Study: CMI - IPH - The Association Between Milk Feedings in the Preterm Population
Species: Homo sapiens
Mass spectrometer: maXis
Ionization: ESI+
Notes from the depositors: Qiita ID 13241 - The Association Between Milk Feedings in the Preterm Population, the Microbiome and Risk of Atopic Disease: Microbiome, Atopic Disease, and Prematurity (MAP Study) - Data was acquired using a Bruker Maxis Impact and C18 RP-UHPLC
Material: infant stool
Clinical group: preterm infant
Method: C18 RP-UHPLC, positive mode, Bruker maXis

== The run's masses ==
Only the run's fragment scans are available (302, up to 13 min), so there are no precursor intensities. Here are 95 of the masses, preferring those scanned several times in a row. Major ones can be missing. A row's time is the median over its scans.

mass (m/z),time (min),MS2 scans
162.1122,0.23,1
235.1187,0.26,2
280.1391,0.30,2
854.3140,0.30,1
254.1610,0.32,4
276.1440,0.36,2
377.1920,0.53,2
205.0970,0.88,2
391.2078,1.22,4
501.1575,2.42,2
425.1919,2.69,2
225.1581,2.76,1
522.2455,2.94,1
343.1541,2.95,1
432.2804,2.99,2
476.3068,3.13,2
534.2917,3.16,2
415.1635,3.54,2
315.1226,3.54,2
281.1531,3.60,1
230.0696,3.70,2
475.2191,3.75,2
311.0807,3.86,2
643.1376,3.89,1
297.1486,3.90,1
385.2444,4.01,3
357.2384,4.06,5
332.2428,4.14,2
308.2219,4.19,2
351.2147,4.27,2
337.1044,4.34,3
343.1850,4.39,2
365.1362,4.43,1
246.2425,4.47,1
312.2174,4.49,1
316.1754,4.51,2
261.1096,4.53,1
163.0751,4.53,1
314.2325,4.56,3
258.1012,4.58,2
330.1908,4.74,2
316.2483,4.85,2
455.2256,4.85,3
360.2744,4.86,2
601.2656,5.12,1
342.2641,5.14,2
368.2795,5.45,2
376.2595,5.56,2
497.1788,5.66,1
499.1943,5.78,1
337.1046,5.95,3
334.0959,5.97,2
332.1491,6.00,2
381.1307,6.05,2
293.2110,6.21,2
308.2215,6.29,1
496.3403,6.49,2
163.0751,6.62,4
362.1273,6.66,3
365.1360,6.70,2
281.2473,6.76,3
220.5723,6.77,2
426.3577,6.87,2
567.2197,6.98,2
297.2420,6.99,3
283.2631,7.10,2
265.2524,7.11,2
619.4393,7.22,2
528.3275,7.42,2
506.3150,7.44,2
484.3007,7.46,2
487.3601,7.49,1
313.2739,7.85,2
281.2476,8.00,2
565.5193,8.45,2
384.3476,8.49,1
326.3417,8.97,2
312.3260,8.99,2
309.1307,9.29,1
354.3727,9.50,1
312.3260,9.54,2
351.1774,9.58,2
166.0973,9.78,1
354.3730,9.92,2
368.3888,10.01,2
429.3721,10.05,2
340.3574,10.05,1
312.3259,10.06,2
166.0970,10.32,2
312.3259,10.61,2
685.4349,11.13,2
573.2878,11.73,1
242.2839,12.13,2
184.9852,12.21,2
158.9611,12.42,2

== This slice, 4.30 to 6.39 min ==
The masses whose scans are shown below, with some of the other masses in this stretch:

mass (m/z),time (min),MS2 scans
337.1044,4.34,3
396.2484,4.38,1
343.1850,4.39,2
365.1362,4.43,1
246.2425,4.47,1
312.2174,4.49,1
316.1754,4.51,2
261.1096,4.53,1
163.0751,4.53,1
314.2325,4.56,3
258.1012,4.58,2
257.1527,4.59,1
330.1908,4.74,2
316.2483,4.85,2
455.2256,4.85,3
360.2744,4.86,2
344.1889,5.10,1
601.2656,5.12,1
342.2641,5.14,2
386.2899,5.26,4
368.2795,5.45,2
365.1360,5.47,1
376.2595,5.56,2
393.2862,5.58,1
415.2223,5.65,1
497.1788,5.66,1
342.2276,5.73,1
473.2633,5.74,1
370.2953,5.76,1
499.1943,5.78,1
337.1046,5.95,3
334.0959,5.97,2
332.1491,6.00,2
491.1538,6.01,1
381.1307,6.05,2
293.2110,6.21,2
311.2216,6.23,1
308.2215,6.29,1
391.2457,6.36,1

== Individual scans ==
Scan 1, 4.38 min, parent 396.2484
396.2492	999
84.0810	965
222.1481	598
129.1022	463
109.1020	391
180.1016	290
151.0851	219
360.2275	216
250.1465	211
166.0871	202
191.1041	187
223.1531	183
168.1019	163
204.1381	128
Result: Ion C20H34N3O5+, likely [M+H]+ of C20H33N3O5; structure open. Class: Carboxylic acids and derivatives.
Assigned peaks:
  84.0810: C5H10N+
  109.1020: C8H13+
  129.1022: C6H13N2O+
  166.0871: C9H12NO2+
  168.1019: C9H14NO2+
  180.1016: C10H14NO2+
  191.1041: C10H13N3O+•
  204.1381: C13H18NO+
  222.1481: C13H20NO2+
  250.1465: C17H18N2+•
  360.2275: C20H30N3O3+ loss of 2 H2O
  396.2492: precursor

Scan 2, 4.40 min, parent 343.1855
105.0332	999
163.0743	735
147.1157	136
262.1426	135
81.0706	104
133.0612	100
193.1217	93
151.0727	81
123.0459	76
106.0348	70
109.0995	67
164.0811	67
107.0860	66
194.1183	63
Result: By mass alone: 164.0811 C8H10N3O+, 107.0860 C8H11+.

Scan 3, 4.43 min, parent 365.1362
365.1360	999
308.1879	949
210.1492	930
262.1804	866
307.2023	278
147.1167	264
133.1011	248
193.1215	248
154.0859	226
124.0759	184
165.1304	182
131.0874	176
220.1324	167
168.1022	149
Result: By mass alone: 168.1022 C9H14NO2+, 154.0859 C8H12NO2+, 147.1167 C11H15+, 133.1011 C10H13+, 124.0759 C7H10NO+.

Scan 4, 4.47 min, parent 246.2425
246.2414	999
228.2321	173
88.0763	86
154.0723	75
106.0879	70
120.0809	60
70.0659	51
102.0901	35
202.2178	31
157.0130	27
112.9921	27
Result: Ion formula C14H32NO2+; adduct and structure open. A better scan would help confirm this.

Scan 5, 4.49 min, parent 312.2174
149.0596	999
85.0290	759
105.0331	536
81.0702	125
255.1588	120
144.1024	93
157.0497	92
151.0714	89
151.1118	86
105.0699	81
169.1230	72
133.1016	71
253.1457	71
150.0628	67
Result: Ion formula C17H30NO4+; adduct and structure open.
Assigned peaks:
  81.0702: C6H9+
  85.0290: C4H5O2+
  105.0331: C7H5O+
  105.0699: C8H9+
  133.1016: C10H13+
  144.1024: C7H14NO2+
  149.0596: C9H9O2+
  151.1118: C10H15O+
  157.0497: C7H9O4+
  169.1230: C10H17O2+
  255.1588: C14H23O4+ loss of C3H7N

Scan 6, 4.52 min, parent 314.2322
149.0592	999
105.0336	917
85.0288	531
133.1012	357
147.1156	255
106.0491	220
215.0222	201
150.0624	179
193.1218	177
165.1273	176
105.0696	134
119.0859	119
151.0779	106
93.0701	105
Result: Ion formula C17H32NO4+; adduct and structure open.
Assigned peaks:
  85.0288: C4H5O2+
  93.0701: C7H9+
  105.0336: C7H5O+
  105.0696: C8H9+
  106.0491: C3H8NO3+
  119.0859: C9H11+
  133.1012: C10H13+
  149.0592: C9H9O2+
  165.1273: C11H17O+

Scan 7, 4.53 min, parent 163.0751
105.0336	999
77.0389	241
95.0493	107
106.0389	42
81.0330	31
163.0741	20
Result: Ion formula C10H11O2+; adduct and structure open.
Assigned peaks:
  77.0389: C6H5+ loss of C4H6O2
  95.0493: C6H7O+ loss of C4H4O
  105.0336: C7H5O+ loss of C3H6O
  163.0741: precursor

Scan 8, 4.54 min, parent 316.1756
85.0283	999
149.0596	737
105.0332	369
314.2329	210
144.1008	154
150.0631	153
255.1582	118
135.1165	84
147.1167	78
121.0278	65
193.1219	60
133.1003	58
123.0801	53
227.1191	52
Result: Lipid: CAR 8:2;O2 (C15H25NO6, [M+H]+). Only the carbons, unsaturation and extra oxygens of the chain are known.
Assigned peaks:
  85.0283: C4H5O2+
  105.0332: C7H5O+
  121.0278: C7H5O2+
  123.0801: C8H11O+
  133.1003: C10H13+
  135.1165: C10H15+
  147.1167: C11H15+
  149.0596: C9H9O2+
  193.1219: C12H17O2+
  255.1582: C14H23O4+ loss of CH3NO2

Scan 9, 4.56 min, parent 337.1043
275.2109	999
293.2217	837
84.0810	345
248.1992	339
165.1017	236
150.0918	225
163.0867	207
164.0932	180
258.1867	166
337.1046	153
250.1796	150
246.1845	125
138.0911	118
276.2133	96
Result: By mass alone: 165.1017 C9H13N2O+, 164.0932 C7H10N5+, 150.0918 C9H12NO+, 138.0911 C8H12NO+, 84.0810 C5H10N+. Commonly read as 84.0810 (lysine or pipecolate immonium), though other structures fit.

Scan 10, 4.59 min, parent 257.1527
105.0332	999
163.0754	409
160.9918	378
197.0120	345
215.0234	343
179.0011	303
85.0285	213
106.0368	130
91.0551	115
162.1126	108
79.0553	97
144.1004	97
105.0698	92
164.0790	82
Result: Ion formula C17H21O2+; adduct and structure open.
Assigned peaks:
  85.0285: C4H5O2+
  91.0551: C7H7+
  105.0332: C7H5O+
  105.0698: C8H9+
  163.0754: C10H11O2+ loss of C7H10

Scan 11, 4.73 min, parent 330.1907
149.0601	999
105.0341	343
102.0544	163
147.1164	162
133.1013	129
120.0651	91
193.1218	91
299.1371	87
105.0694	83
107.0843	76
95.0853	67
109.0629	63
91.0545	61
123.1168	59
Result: [M+NH4]+ of C16H24O6; best candidate, uncertain: 2-[2-[2-(2-methoxyethoxy)ethoxy]ethoxy]ethyl benzoate, COCCOCCOCCOCCOC(=O)c1ccccc1.
Assigned peaks:
  91.0545: C7H7+
  95.0853: C7H11+
  105.0341: C7H5O+
  105.0694: C8H9+
  123.1168: C9H15+
  133.1013: C10H13+
  147.1164: C11H15+
  149.0601: C9H9O2+
  193.1218: C12H17O2+
Candidates for C16H24O6 [M+NH4]+, with the chance of each:
  2-[2-[2-(2-methoxyethoxy)ethoxy]ethoxy]ethyl benzoate, COCCOCCOCCOCCOC(=O)c1ccccc1 0.59
  other 0.41

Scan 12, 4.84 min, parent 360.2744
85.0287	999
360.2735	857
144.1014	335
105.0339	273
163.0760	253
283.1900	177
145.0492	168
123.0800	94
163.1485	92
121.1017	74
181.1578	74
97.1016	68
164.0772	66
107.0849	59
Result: [M+H]+ of CAR 12:0;O, C19H37NO5 (rule-based lipid annotation). The places of the oxygens and of any double bond are not determined.
Assigned peaks:
  85.0287: C4H5O2+
  97.1016: C7H13+
  105.0339: C7H5O+
  107.0849: C8H11+
  121.1017: C9H13+
  123.0800: C8H11O+
  144.1014: C7H14NO2+
  145.0492: C6H9O4+
  163.0760: C10H11O2+
  163.1485: C12H19+
  181.1578: C12H21O+
  283.1900: C16H27O4+
  360.2735: precursor

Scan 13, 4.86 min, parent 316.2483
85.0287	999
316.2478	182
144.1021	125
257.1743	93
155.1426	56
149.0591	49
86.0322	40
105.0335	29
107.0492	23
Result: acylcarnitine; CAR 10:0; C17H33NO4; [M+H]+.
Assigned peaks:
  85.0287: C4H5O2+
  144.1021: C7H14NO2+
  149.0591: C9H9O2+
  155.1426: C10H19O+
  257.1743: C14H25O4+ loss of C3H9N
  316.2478: precursor

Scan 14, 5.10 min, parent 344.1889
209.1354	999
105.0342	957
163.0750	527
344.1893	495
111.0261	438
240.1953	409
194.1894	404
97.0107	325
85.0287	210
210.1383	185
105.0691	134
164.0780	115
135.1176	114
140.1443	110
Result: Ion formula probably C17H30NO4S+.
Assigned peaks:
  85.0287: C4H5O2+
  97.0107: C5H5S+
  105.0342: C7H5O+
  105.0691: C8H9+
  111.0261: C6H7S+
  135.1176: C10H15+
  163.0750: C10H11O2+
  194.1894: C13H24N+
  209.1354: C13H21S+
  240.1953: C14H26NO2+
  344.1893: precursor

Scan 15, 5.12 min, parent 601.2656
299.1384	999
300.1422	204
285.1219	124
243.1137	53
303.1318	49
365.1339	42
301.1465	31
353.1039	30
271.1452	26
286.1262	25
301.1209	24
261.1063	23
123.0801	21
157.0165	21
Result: Ion C33H37N4O7+, likely [M+H]+ of C33H36N4O7; structure open. Class: Tetrapyrroles and derivatives.
Assigned peaks:
  299.1384: C17H19N2O3+
  365.1339: C17H21N2O7+

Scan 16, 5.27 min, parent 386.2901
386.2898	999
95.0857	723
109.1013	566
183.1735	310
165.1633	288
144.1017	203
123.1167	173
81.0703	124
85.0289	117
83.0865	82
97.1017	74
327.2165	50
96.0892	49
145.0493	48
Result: Ion C21H40NO5+, likely [M+H]+ of C21H39NO5; structure open.
Assigned peaks:
  81.0703: C6H9+
  85.0289: C4H5O2+
  95.0857: C7H11+
  97.1017: C7H13+
  109.1013: C8H13+
  123.1167: C9H15+
  144.1017: C7H14NO2+
  145.0493: C6H9O4+
  165.1633: C12H21+
  183.1735: C12H23O+
  327.2165: C18H31O5+ loss of C3H9N
  386.2898: precursor

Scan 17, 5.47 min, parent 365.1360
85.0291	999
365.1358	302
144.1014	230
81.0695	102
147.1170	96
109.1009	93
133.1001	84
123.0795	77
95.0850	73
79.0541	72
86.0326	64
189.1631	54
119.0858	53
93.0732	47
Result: [M+Na]+ of C20H22O5; best candidate, uncertain: Di(propylene glycol) dibenzoate, CC(COCC(C)OC(=O)c1ccccc1)OC(=O)c1ccccc1. Class: Benzene and substituted derivatives. Another ion of the same compound would help confirm this.
Assigned peaks:
  79.0541: C6H7+
  81.0695: C6H9+
  85.0291: C4H5O2+
  95.0850: C7H11+
  109.1009: C8H13+
  119.0858: C9H11+
  123.0795: C8H11O+
  133.1001: C10H13+
  147.1170: C11H15+
  365.1358: precursor

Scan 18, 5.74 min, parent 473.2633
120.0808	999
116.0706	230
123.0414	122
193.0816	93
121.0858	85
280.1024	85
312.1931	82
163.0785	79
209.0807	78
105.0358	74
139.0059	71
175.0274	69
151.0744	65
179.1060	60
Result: Ion C26H37N2O6+, likely [M+H]+ of C26H36N2O6; structure open. A better scan would help confirm this.
Assigned peaks:
  116.0706: C5H10NO2+
  120.0808: C8H10N+
  151.0744: C9H11O2+
  179.1060: C11H15O2+
  193.0816: C6H13N2O5+
  209.0807: C11H13O4+

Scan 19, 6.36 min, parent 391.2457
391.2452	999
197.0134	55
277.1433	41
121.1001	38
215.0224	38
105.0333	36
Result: Ion formula C21H36NaO5+; adduct and structure open. Another ion of the same compound would help confirm this.

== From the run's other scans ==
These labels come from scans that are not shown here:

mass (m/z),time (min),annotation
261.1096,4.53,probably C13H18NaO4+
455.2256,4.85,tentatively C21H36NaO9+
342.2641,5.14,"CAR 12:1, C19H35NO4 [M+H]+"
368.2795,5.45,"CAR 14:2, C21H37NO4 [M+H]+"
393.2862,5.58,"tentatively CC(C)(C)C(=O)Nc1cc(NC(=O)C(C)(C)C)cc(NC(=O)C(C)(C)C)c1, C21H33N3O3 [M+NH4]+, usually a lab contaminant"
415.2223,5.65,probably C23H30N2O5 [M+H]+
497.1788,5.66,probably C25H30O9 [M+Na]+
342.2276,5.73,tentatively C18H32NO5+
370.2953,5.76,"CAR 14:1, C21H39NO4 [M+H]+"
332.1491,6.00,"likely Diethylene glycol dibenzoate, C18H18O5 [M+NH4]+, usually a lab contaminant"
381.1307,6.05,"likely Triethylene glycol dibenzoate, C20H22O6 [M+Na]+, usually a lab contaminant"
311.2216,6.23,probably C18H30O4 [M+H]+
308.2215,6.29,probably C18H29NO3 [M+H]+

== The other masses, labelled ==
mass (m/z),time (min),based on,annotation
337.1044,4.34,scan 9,unknown
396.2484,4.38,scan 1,probably C20H33N3O5 [M+H]+
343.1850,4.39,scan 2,unknown
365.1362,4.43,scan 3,unknown
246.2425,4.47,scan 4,probably C14H32NO2+
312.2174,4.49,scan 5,C17H30NO4+
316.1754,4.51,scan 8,"CAR 8:2;O2, C15H25NO6 [M+H]+"
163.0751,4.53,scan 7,C10H11O2+
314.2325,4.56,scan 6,C17H32NO4+
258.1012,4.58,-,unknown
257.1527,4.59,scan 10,C17H21O2+
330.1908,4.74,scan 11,"tentatively 2-[2-[2-(2-methoxyethoxy)ethoxy]ethoxy]ethyl benzoate, C16H24O6 [M+NH4]+, usually a lab contaminant"
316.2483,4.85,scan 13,"CAR 10:0, C17H33NO4 [M+H]+"
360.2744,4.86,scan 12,"CAR 12:0;O, C19H37NO5 [M+H]+"
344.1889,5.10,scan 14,tentatively C17H30NO4S+
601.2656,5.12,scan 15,probably C33H36N4O7 [M+H]+
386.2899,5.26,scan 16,probably C21H39NO5 [M+H]+
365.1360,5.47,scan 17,"tentatively Di(propylene glycol) dibenzoate, C20H22O5 [M+Na]+, usually a lab contaminant"
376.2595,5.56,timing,"probably [M+H]+ of the molecule that gives 393.2862 (C21H33N3O3), usually a lab contaminant"
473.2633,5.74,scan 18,probably C26H36N2O6 [M+H]+
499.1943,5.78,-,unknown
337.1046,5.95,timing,"probably [M+Na]+ of the molecule that gives 332.1491 (likely Diethylene glycol dibenzoate), usually a lab contaminant"
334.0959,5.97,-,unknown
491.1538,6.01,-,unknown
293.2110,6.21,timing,probably [M+H-H2O]+ of the molecule that gives 311.2216 (C18H30O4)
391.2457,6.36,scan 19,probably C21H36NaO5+

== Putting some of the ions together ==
- At 5.58 min, 2 masses probably come from one molecule, tentatively CC(C)(C)C(=O)Nc1cc(NC(=O)C(C)(C)C)cc(NC(=O)C(C)(C)C)c1 (C21H33N3O3), usually a lab contaminant: 393.2862 [M+NH4]+ and 376.2595 [M+H]+.
- At 6.00 min, 2 masses probably come from one molecule, likely Diethylene glycol dibenzoate (C18H18O5), usually a lab contaminant: 332.1491 [M+NH4]+ and 337.1046 [M+Na]+.
- At 6.23 min, 2 masses probably come from one molecule, C18H30O4: 311.2216 [M+H]+ and 293.2110 [M+H-H2O]+.